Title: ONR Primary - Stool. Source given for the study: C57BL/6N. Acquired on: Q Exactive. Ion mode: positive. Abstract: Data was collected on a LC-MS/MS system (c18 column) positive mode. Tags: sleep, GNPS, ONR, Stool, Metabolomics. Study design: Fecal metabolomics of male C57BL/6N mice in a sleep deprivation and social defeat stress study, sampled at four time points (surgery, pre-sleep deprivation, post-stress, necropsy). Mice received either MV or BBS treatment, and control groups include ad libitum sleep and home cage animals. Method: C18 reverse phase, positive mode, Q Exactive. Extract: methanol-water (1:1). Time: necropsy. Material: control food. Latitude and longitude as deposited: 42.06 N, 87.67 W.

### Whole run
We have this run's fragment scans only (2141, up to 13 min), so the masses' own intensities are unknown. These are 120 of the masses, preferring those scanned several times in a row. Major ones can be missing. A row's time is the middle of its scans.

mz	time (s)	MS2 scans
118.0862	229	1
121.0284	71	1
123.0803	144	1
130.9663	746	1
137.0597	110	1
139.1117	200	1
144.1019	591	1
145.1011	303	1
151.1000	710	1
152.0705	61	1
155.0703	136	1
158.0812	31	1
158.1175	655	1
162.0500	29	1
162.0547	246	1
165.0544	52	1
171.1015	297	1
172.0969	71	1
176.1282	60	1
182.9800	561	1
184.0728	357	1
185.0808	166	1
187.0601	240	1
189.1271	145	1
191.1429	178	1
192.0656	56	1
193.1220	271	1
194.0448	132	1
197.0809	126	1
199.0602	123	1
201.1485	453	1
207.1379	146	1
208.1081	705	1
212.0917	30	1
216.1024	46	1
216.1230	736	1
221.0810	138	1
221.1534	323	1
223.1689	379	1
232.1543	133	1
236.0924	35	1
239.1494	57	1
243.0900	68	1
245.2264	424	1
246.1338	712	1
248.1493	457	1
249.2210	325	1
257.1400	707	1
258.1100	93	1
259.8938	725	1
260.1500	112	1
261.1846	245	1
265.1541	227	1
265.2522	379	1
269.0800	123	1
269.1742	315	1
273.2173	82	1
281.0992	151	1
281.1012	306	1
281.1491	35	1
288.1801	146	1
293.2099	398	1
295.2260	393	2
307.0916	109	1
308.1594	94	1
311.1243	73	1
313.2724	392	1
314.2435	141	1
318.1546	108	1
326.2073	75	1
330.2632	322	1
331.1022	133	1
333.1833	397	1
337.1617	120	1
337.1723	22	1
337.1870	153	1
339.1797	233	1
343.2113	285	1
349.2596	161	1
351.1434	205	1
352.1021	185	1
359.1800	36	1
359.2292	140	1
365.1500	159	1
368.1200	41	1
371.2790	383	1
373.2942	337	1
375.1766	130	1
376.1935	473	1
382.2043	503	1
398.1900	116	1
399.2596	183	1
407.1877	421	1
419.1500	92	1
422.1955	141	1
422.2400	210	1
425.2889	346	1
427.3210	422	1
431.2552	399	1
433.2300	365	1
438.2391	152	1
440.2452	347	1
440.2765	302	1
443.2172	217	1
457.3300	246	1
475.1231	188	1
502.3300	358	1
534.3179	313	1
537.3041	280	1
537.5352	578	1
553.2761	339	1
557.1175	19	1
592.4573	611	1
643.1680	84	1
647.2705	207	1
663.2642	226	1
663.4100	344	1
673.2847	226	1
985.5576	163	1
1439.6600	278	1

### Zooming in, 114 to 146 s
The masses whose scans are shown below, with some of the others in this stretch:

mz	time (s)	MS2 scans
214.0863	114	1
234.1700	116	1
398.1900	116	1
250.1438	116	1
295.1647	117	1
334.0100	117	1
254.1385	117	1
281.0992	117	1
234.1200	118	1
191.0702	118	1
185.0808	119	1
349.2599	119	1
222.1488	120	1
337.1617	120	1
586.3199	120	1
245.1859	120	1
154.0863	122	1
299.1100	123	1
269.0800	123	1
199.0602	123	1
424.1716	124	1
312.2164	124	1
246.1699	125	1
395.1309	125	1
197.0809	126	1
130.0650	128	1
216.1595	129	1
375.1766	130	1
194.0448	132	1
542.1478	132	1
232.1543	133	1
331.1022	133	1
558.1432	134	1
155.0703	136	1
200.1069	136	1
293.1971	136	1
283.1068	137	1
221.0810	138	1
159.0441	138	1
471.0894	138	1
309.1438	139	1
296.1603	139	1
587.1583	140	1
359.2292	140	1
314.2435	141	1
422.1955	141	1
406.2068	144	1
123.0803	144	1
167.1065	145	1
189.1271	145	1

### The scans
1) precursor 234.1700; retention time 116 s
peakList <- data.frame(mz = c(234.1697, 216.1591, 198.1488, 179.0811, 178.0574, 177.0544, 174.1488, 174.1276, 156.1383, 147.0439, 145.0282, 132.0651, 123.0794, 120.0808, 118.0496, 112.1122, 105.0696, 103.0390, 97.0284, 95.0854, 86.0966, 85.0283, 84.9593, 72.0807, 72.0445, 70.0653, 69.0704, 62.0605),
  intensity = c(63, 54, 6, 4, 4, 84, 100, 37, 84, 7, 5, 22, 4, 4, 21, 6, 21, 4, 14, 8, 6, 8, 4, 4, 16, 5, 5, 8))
C11H24NO4+; most likely C11H23NO4 as [M+H]+. No structure assigned. (p = 0.93).
Annotated peaks: m/z 62.0605 C2H8NO+ loss of C9H16O3; m/z 69.0704 C5H9+ loss of C6H15NO4; m/z 70.0653 C4H8N+ loss of C7H16O4; m/z 72.0445 C3H6NO+ loss of C8H18O3; m/z 85.0283 C4H5O2+; m/z 86.0966 C5H12N+ loss of C6H12O4; m/z 95.0854 C7H11+; m/z 97.0284 C5H5O2+; m/z 105.0696 C8H9+; m/z 112.1122 C7H14N+ loss of C4H10O4; m/z 118.0496 C4H8NO3+ loss of C7H16O; m/z 132.0651 C5H10NO3+ loss of C6H14O; m/z 156.1383 C9H18NO+ loss of C2H6O3; m/z 174.1488 C9H20NO2+ loss of C2H4O2; m/z 198.1488 C11H20NO2+ loss of 2 H2O; m/z 216.1591 C11H22NO3+ loss of H2O; m/z 234.1697 C11H24NO4+ precursor
Candidates for C11H23NO4 [M+H]+, with the chance of each: 0.10 CCCCCC(O)C(CC(=O)O)NCCO (in silico); 0.90 none of these

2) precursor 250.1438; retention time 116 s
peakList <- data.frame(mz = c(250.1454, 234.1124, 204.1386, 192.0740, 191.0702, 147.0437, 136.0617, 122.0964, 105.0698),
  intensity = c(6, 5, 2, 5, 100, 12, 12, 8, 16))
Composition C14H20NO3+; not identified further. (p = 1.00). Likely class: Cinnamic acids and derivatives.
Annotated peaks: m/z 105.0698 C8H9+ loss of C6H11NO3; m/z 122.0964 C8H12N+ loss of C6H8O3; m/z 147.0437 C9H7O2+ loss of C5H13NO; m/z 191.0702 C11H11O3+ loss of C3H9N; m/z 234.1124 C13H16NO3+ loss of CH4; m/z 250.1454 C14H20NO3+ precursor

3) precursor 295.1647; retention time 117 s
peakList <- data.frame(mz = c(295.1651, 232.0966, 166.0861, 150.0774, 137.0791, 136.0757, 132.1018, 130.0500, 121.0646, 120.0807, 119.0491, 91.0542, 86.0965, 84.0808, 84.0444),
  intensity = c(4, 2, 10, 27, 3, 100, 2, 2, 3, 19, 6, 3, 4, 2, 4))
[M+H]+ of H-Tyr-Leu-OH (C15H22N2O4); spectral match. CC(C)CC(NC(=O)C(N)Cc1ccc(O)cc1)C(=O)O Regioisomers cannot be ruled out by MS2.
Annotated peaks: m/z 84.0444 C4H6NO+; m/z 84.0808 C5H10N+; m/z 86.0965 C5H12N+; m/z 91.0542 C7H7+; m/z 119.0491 C8H7O+ loss of C7H16N2O3; m/z 120.0807 C8H10N+ loss of C7H13NO4; m/z 121.0646 C8H9O+ loss of C7H14N2O3; m/z 132.1018 C6H14NO2+ loss of C9H9NO2; m/z 136.0757 C8H10NO+ loss of C7H13NO3; m/z 166.0861 C9H12NO2+ loss of C6H11NO2; m/z 295.1651 C15H23N2O4+ precursor

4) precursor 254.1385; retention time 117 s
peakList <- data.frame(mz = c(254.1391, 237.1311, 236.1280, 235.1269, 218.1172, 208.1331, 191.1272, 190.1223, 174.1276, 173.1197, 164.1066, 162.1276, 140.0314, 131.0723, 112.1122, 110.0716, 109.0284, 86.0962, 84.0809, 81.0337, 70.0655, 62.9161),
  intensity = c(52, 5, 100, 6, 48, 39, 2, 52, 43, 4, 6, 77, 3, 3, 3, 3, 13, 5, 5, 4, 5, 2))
C13H20NO4+; most likely C13H19NO4 as [M+H]+. No structure assigned. (p = 0.98).
Annotated peaks: m/z 70.0655 C4H8N+ loss of C9H12O4; m/z 84.0809 C5H10N+ loss of C8H10O4; m/z 86.0962 C5H12N+ loss of C8H8O4; m/z 109.0284 C6H5O2+ loss of C7H15NO2; m/z 162.1276 C11H16N+ loss of C2H4O4; m/z 164.1066 C10H14NO+ loss of C3H6O3; m/z 174.1276 C12H16N+ loss of CH4O4; m/z 190.1223 C12H16NO+ loss of CH2O2 + H2O; m/z 208.1331 C12H18NO2+ loss of CH2O2; m/z 218.1172 C13H16NO2+ loss of 2 H2O; m/z 236.1280 C13H18NO3+ loss of H2O; m/z 254.1391 C13H20NO4+ precursor

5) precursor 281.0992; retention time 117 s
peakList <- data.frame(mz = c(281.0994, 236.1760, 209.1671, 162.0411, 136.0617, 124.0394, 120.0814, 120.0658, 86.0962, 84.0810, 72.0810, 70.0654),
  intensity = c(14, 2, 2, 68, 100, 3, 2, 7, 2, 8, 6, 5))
C10H13N6O4+; most likely C10H12N6O4 as [M+H]+. No structure assigned. (p = 0.99).
Annotated peaks: m/z 70.0654 C4H8N+; m/z 72.0810 C4H10N+; m/z 84.0810 C5H10N+ loss of C5H3N5O4; m/z 120.0658 C4H10NO3+ loss of C6H3N5O; m/z 136.0617 C5H6N5+ loss of C5H7NO4; m/z 162.0411 C6H4N5O+ loss of C4H9NO3; m/z 281.0994 C10H13N6O4+ precursor
Candidates for C10H12N6O4 [M+H]+, with the chance of each: 0.45 3-hydroxy-2-(7H-purin-6-ylcarbamoylamino)butanoic acid, CC(O)C(NC(=O)Nc1ncnc2nc[nH]c12)C(=O)O; 0.55 none of these

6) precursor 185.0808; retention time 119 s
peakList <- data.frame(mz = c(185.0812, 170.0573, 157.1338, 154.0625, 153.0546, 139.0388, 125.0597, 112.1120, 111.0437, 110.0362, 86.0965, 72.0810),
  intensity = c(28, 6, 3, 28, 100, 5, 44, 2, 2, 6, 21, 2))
[M+H]+, C9H12O4, COc1cc(O)cc(OC)c1OC, 3,4,5-Trimethoxyphenol [level 2] No standard was run, so an isomer is possible.
Annotated peaks: m/z 111.0437 C6H7O2+ loss of C3H6O2; m/z 125.0597 C7H9O2+ loss of C2H4O2; m/z 139.0388 C7H7O3+ loss of C2H6O; m/z 153.0546 C8H9O3+ loss of CH4O; m/z 154.0625 C8H10O3+•; m/z 185.0812 C9H13O4+ precursor

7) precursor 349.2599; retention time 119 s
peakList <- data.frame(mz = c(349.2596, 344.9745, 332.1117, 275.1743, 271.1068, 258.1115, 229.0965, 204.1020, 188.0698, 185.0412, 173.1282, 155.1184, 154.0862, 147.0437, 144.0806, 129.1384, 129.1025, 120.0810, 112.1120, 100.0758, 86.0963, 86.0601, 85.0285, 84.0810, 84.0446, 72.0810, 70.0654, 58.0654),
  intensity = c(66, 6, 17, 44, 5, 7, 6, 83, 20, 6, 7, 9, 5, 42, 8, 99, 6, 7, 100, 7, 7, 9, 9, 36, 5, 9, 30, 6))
C19H33N4O2+; most likely C19H32N4O2 as [M+H]+. No structure assigned. (p = 0.96).
Annotated peaks: m/z 58.0654 C3H8N+; m/z 70.0654 C4H8N+; m/z 72.0810 C4H10N+; m/z 84.0446 C4H6NO+; m/z 84.0810 C5H10N+; m/z 85.0285 C4H5O2+; m/z 86.0601 C4H8NO+; m/z 86.0963 C5H12N+; m/z 100.0758 C5H10NO+; m/z 112.1120 C7H14N+; m/z 120.0810 C8H10N+; m/z 129.1025 C6H13N2O+; m/z 129.1384 C7H17N2+; m/z 144.0806 C10H10N+; m/z 147.0437 C9H7O2+; m/z 154.0862 C8H12NO2+ loss of C11H21N3; m/z 155.1184 C8H15N2O+ loss of C11H18N2O; m/z 173.1282 C8H17N2O2+ loss of C11H16N2; m/z 188.0698 C11H10NO2+; m/z 204.1020 C12H14NO2+ loss of C7H19N3; m/z 275.1743 C16H23N2O2+ loss of C3H10N2; m/z 349.2596 C19H33N4O2+ precursor
Candidates for C19H32N4O2 [M+H]+, with the chance of each: 0.19 NCCCNCCCCNCCCNC(=O)C=Cc1ccc(O)cc1 (in silico); 0.13 NCCCNCCCCNCCCNC(=O)C=Cc1cccc(O)c1; 0.68 none of these

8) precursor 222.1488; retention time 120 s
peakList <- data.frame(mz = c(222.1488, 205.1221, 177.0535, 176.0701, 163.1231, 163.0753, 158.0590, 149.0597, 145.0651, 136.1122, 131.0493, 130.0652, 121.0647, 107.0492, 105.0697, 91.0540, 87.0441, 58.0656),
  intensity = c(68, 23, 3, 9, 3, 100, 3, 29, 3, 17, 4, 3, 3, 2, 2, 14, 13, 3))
Composition C13H20NO2+; not identified further. (p = 0.94).
Annotated peaks: m/z 87.0441 C4H7O2+ loss of C9H13N; m/z 91.0540 C7H7+ loss of C6H13NO2; m/z 136.1122 C9H14N+ loss of C4H6O2; m/z 149.0597 C9H9O2+ loss of C4H11N; m/z 163.0753 C10H11O2+ loss of C3H9N; m/z 205.1221 C13H17O2+ loss of NH3; m/z 222.1488 C13H20NO2+ precursor

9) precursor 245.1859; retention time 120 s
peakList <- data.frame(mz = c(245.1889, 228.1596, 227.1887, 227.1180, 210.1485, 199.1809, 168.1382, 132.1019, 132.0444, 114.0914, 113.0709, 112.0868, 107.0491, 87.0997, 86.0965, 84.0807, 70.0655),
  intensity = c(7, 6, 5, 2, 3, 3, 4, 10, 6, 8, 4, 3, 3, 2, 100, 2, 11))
C12H25N2O3+; most likely C12H24N2O3 as [M+H]+. No structure assigned. (p = 0.95).
Annotated peaks: m/z 70.0655 C4H8N+ loss of C8H17NO3; m/z 86.0965 C5H12N+ loss of C7H13NO3; m/z 113.0709 C5H9N2O+ loss of C7H16O2; m/z 114.0914 C6H12NO+ loss of C6H13NO2; m/z 132.1019 C6H14NO2+ loss of C6H11NO; m/z 168.1382 C10H18NO+ loss of C2H7NO2; m/z 228.1596 C12H22NO3+ loss of NH3
Candidates for C12H24N2O3 [M+H]+, with the chance of each: 0.15 2-(6-aminohexanoylamino)-3-methylpentanoic acid, CCC(C)C(NC(=O)CCCCCN)C(=O)O; 0.11 2-(6-aminohexanoylamino)-4-methylpentanoic acid, CC(C)CC(NC(=O)CCCCCN)C(=O)O; 0.03 Leucylleucine, CC(C)CC(N)C(=O)NC(CC(C)C)C(=O)O; 0.71 none of these

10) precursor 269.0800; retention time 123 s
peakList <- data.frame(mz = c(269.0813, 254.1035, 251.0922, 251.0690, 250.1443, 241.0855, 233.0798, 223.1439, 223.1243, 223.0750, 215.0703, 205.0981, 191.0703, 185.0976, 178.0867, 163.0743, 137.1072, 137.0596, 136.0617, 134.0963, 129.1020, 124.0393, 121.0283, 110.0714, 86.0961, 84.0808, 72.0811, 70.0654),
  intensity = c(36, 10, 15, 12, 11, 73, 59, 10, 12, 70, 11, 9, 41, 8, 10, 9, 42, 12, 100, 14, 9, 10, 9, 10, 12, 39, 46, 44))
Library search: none. No formula scored well. Neutral losses: H2O to 251.0690, CO to 241.0855, CH2O2 to 223.0750. Small ions: 137.1072 C8H13N2+, 136.0617 C5H6N5+, 134.0963 C9H12N+, 129.1020 C6H13N2O+, 124.0393 C6H6NO2+, 110.0714 C5H8N3+, 86.0961 C5H12N+, 84.0808 C5H10N+, 72.0811 C4H10N+, 70.0654 C4H8N+. Commonly read as 136.0617 (protonated adenine), 84.0808 (lysine or pipecolate immonium), 70.0654 (proline immonium), though other structures fit.

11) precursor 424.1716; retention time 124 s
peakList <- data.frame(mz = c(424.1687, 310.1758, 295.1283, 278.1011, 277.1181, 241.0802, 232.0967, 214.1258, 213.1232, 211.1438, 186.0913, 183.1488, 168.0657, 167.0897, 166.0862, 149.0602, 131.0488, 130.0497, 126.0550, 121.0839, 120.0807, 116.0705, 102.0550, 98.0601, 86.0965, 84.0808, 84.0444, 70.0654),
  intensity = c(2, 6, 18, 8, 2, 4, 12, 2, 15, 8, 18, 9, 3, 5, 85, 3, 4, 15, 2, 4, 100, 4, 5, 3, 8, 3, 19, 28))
C19H26N3O8+; most likely C19H25N3O8 as [M+H]+. No structure assigned. (p = 0.97). Likely class: Carboxylic acids and derivatives.
Annotated peaks: m/z 70.0654 C4H8N+; m/z 84.0444 C4H6NO+; m/z 86.0965 C5H12N+; m/z 102.0550 C4H8NO2+; m/z 120.0807 C8H10N+; m/z 130.0497 C5H8NO3+; m/z 166.0862 C9H12NO2+; m/z 183.1488 C10H19N2O+; m/z 186.0913 C12H12NO+; m/z 211.1438 C11H19N2O2+; m/z 213.1232 C10H17N2O3+; m/z 232.0967 C13H14NO3+ loss of C6H12N2O5; m/z 278.1011 C14H16NO5+ loss of C5H10N2O3; m/z 295.1283 C14H19N2O5+ loss of C5H7NO3; m/z 310.1758 C15H24N3O4+ loss of C4H2O4; m/z 424.1687 C19H26N3O8+ precursor
Candidates for C19H25N3O8 [M+H]+, with the chance of each: 0.17 NC(CCC(=O)NC(CCC(=O)NC(Cc1ccccc1)C(=O)O)C(=O)O)C(=O)O (in silico); 0.03 NC(CCC(=O)NC(CCC(=O)O)C(=O)NC(Cc1ccccc1)C(=O)O)C(=O)O (in silico); 0.80 none of these

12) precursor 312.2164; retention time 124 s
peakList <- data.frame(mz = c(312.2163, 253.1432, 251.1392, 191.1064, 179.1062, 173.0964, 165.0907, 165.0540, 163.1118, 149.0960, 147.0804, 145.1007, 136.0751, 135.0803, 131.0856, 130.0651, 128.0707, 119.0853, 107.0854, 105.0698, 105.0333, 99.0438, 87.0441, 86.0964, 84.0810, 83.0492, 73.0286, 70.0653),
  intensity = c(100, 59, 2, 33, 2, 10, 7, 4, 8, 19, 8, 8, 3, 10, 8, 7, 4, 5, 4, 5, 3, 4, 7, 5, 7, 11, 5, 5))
C17H30NO4+; most likely C17H30NO4 as [M]+. No structure assigned. (p = 0.95).
Annotated peaks: m/z 70.0653 C4H8N+; m/z 73.0286 C3H5O2+; m/z 83.0492 C5H7O+; m/z 84.0810 C5H10N+; m/z 86.0964 C5H12N+; m/z 87.0441 C4H7O2+; m/z 99.0438 C5H7O2+; m/z 105.0333 C7H5O+; m/z 105.0698 C8H9+; m/z 107.0854 C8H11+; m/z 119.0853 C9H11+ loss of C8H19NO4; m/z 128.0707 C6H10NO2+ loss of C11H20O2; m/z 130.0651 C9H8N+; m/z 131.0856 C10H11+; m/z 135.0803 C9H11O+ loss of C8H19NO3; m/z 136.0751 C8H10NO+ loss of C9H20O3; m/z 145.1007 C11H13+; m/z 147.0804 C10H11O+; m/z 149.0960 C10H13O+ loss of C7H17NO3; m/z 163.1118 C11H15O+ loss of C6H15NO3; m/z 165.0540 C9H9O3+; m/z 165.0907 C10H13O2+ loss of C7H17NO2; m/z 253.1432 C14H21O4+ loss of C3H9N; m/z 312.2163 C17H30NO4+ precursor
Candidates for C17H30NO4 [M]+, with the chance of each: 0.11 C[N+](C)(C)CCOC(=O)CC1CCC(=O)C1CC=CCCO (in silico); 0.89 none of these

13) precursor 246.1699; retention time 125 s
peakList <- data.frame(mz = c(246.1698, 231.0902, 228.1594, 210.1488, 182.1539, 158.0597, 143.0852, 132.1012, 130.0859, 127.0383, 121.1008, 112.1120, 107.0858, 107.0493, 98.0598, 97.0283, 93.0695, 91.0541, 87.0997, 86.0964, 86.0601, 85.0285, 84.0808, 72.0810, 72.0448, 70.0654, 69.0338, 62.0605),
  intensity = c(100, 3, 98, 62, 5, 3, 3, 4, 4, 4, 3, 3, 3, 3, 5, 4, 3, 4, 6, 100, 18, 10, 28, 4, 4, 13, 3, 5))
Composition C12H24NO4+; not identified further. (p = 1.00).
Annotated peaks: m/z 62.0605 C2H8NO+ loss of C10H16O3; m/z 70.0654 C4H8N+ loss of C8H16O4; m/z 84.0808 C5H10N+ loss of C7H14O4; m/z 85.0285 C4H5O2+ loss of C8H19NO2; m/z 86.0601 C4H8NO+ loss of C8H16O3; m/z 86.0964 C5H12N+ loss of C7H12O4; m/z 91.0541 C7H7+; m/z 98.0598 C5H8NO+ loss of C7H16O3; m/z 132.1012 C6H14NO2+ loss of C6H10O2; m/z 182.1539 C11H20NO+ loss of CH2O2 + H2O; m/z 210.1488 C12H20NO2+ loss of 2 H2O; m/z 228.1594 C12H22NO3+ loss of H2O; m/z 246.1698 C12H24NO4+ precursor

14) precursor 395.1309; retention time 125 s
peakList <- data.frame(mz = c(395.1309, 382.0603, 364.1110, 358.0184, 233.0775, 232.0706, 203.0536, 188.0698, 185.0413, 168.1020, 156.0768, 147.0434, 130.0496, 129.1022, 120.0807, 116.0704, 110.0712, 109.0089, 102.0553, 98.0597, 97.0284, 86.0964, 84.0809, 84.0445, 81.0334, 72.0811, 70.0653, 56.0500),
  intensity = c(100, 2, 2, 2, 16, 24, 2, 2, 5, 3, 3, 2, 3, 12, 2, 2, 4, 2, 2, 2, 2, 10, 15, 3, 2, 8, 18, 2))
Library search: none. Tentative formulas, best first: C15H19N6O7+ 0.26. Neutral losses: C6H10O5 to 233.0775. Small ions: 156.0768 C6H10N3O2+, 130.0496 C5H8NO3+, 129.1022 C6H13N2O+, 120.0807 C8H10N+, 116.0704 C5H10NO2+, 110.0712 C5H8N3+, 102.0553 C4H8NO2+, 98.0597 C5H8NO+, 97.0284 C5H5O2+, 86.0964 C5H12N+, 84.0809 C5H10N+, 84.0445 C4H6NO+, 81.0334 C5H5O+, 72.0811 C4H10N+, 70.0653 C4H8N+, 56.0500 C3H6N+. Commonly read as 110.0712 (histidine immonium), 86.0964 (leucine or isoleucine immonium), 84.0809 (lysine or pipecolate immonium), though other structures fit.

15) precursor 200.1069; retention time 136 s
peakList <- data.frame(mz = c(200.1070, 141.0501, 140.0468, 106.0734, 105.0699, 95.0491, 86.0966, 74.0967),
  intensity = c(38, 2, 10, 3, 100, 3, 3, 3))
Composition C13H14NO+; not identified further. (p = 0.99).
Annotated peaks: m/z 105.0699 C8H9+ loss of C5H5NO; m/z 200.1070 C13H14NO+ precursor

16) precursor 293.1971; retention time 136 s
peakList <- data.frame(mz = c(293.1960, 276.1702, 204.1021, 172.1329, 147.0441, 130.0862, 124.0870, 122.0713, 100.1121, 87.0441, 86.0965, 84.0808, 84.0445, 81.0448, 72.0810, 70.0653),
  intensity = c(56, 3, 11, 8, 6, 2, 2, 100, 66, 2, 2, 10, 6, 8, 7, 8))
Ion formula probably C15H25N4O2+. (p = 0.53).
Annotated peaks: m/z 70.0653 C4H8N+; m/z 72.0810 C4H10N+; m/z 81.0448 C4H5N2+; m/z 84.0445 C4H6NO+; m/z 84.0808 C5H10N+; m/z 100.1121 C6H14N+ loss of C9H11N3O2; m/z 122.0713 C6H8N3+ loss of C9H17NO2; m/z 147.0441 C9H7O2+ loss of C6H18N4; m/z 172.1329 C9H18NO2+ loss of C6H7N3; m/z 204.1021 C12H14NO2+ loss of C3H11N3; m/z 293.1960 C15H25N4O2+ precursor

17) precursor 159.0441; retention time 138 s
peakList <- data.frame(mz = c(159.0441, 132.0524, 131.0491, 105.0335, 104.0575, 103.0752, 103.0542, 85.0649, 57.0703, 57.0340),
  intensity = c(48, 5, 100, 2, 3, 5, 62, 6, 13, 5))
Composition C10H7O2+; not identified further. (p = 1.00).
Annotated peaks: m/z 103.0542 C8H7+ loss of C2O2; m/z 131.0491 C9H7O+ loss of CO; m/z 159.0441 C10H7O2+ precursor

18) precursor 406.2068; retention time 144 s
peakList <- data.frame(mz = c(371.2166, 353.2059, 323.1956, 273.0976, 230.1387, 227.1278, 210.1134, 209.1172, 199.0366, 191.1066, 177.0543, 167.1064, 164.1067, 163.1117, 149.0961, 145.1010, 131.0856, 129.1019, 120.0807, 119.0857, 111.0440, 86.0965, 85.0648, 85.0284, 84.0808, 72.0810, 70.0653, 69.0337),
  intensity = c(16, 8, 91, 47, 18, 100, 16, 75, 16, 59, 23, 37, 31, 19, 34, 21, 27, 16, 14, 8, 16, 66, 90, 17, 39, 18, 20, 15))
Composition C18H32NO9+; not identified further. (p = 1.00).
Annotated peaks: m/z 69.0337 C4H5O+; m/z 85.0284 C4H5O2+; m/z 85.0648 C5H9O+; m/z 111.0440 C6H7O2+; m/z 119.0857 C9H11+; m/z 131.0856 C10H11+; m/z 145.1010 C11H13+; m/z 149.0961 C10H13O+; m/z 163.1117 C11H15O+; m/z 164.1067 C10H14NO+; m/z 167.1064 C10H15O2+; m/z 177.0543 C10H9O3+; m/z 191.1066 C12H15O2+; m/z 209.1172 C12H17O3+ loss of C6H15NO6; m/z 227.1278 C12H19O4+ loss of C6H13NO5; m/z 230.1387 C11H20NO4+ loss of C7H12O5; m/z 273.0976 C12H17O7+ loss of C6H15NO2

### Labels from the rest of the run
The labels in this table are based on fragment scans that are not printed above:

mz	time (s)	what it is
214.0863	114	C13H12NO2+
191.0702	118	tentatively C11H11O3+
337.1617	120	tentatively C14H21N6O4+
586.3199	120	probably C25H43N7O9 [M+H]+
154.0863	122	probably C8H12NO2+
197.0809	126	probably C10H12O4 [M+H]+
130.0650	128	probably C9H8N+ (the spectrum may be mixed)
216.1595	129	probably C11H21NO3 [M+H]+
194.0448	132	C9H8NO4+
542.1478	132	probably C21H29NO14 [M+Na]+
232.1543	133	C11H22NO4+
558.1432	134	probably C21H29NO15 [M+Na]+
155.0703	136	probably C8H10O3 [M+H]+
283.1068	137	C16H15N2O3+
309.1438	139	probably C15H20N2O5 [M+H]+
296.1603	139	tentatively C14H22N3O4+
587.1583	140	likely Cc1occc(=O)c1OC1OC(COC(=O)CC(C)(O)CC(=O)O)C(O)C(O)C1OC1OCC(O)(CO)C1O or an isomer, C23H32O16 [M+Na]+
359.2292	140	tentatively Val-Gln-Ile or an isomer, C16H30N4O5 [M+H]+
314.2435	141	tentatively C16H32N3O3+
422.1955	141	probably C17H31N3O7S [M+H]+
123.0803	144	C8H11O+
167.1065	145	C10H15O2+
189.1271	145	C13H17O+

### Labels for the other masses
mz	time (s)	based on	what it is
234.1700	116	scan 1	probably C11H23NO4 [M+H]+
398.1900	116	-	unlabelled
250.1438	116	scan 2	C14H20NO3+
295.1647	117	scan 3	putatively H-Tyr-Leu-OH or an isomer, C15H22N2O4 [M+H]+
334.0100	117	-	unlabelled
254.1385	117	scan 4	probably C13H19NO4 [M+H]+
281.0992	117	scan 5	probably C10H12N6O4 [M+H]+
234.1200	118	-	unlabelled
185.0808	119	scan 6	putatively 3,4,5-Trimethoxyphenol, C9H12O4 [M+H]+
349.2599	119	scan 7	probably C19H32N4O2 [M+H]+
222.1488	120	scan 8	C13H20NO2+
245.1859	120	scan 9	probably C12H24N2O3 [M+H]+
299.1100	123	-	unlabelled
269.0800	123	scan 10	unlabelled
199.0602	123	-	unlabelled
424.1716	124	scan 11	probably C19H25N3O8 [M+H]+
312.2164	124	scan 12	probably C17H30NO4 [M]+
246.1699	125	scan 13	C12H24NO4+
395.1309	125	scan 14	unlabelled
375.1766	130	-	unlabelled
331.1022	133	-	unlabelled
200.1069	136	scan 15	C13H14NO+
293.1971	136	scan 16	tentatively C15H25N4O2+
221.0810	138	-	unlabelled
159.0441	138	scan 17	C10H7O2+
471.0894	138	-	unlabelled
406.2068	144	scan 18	C18H32NO9+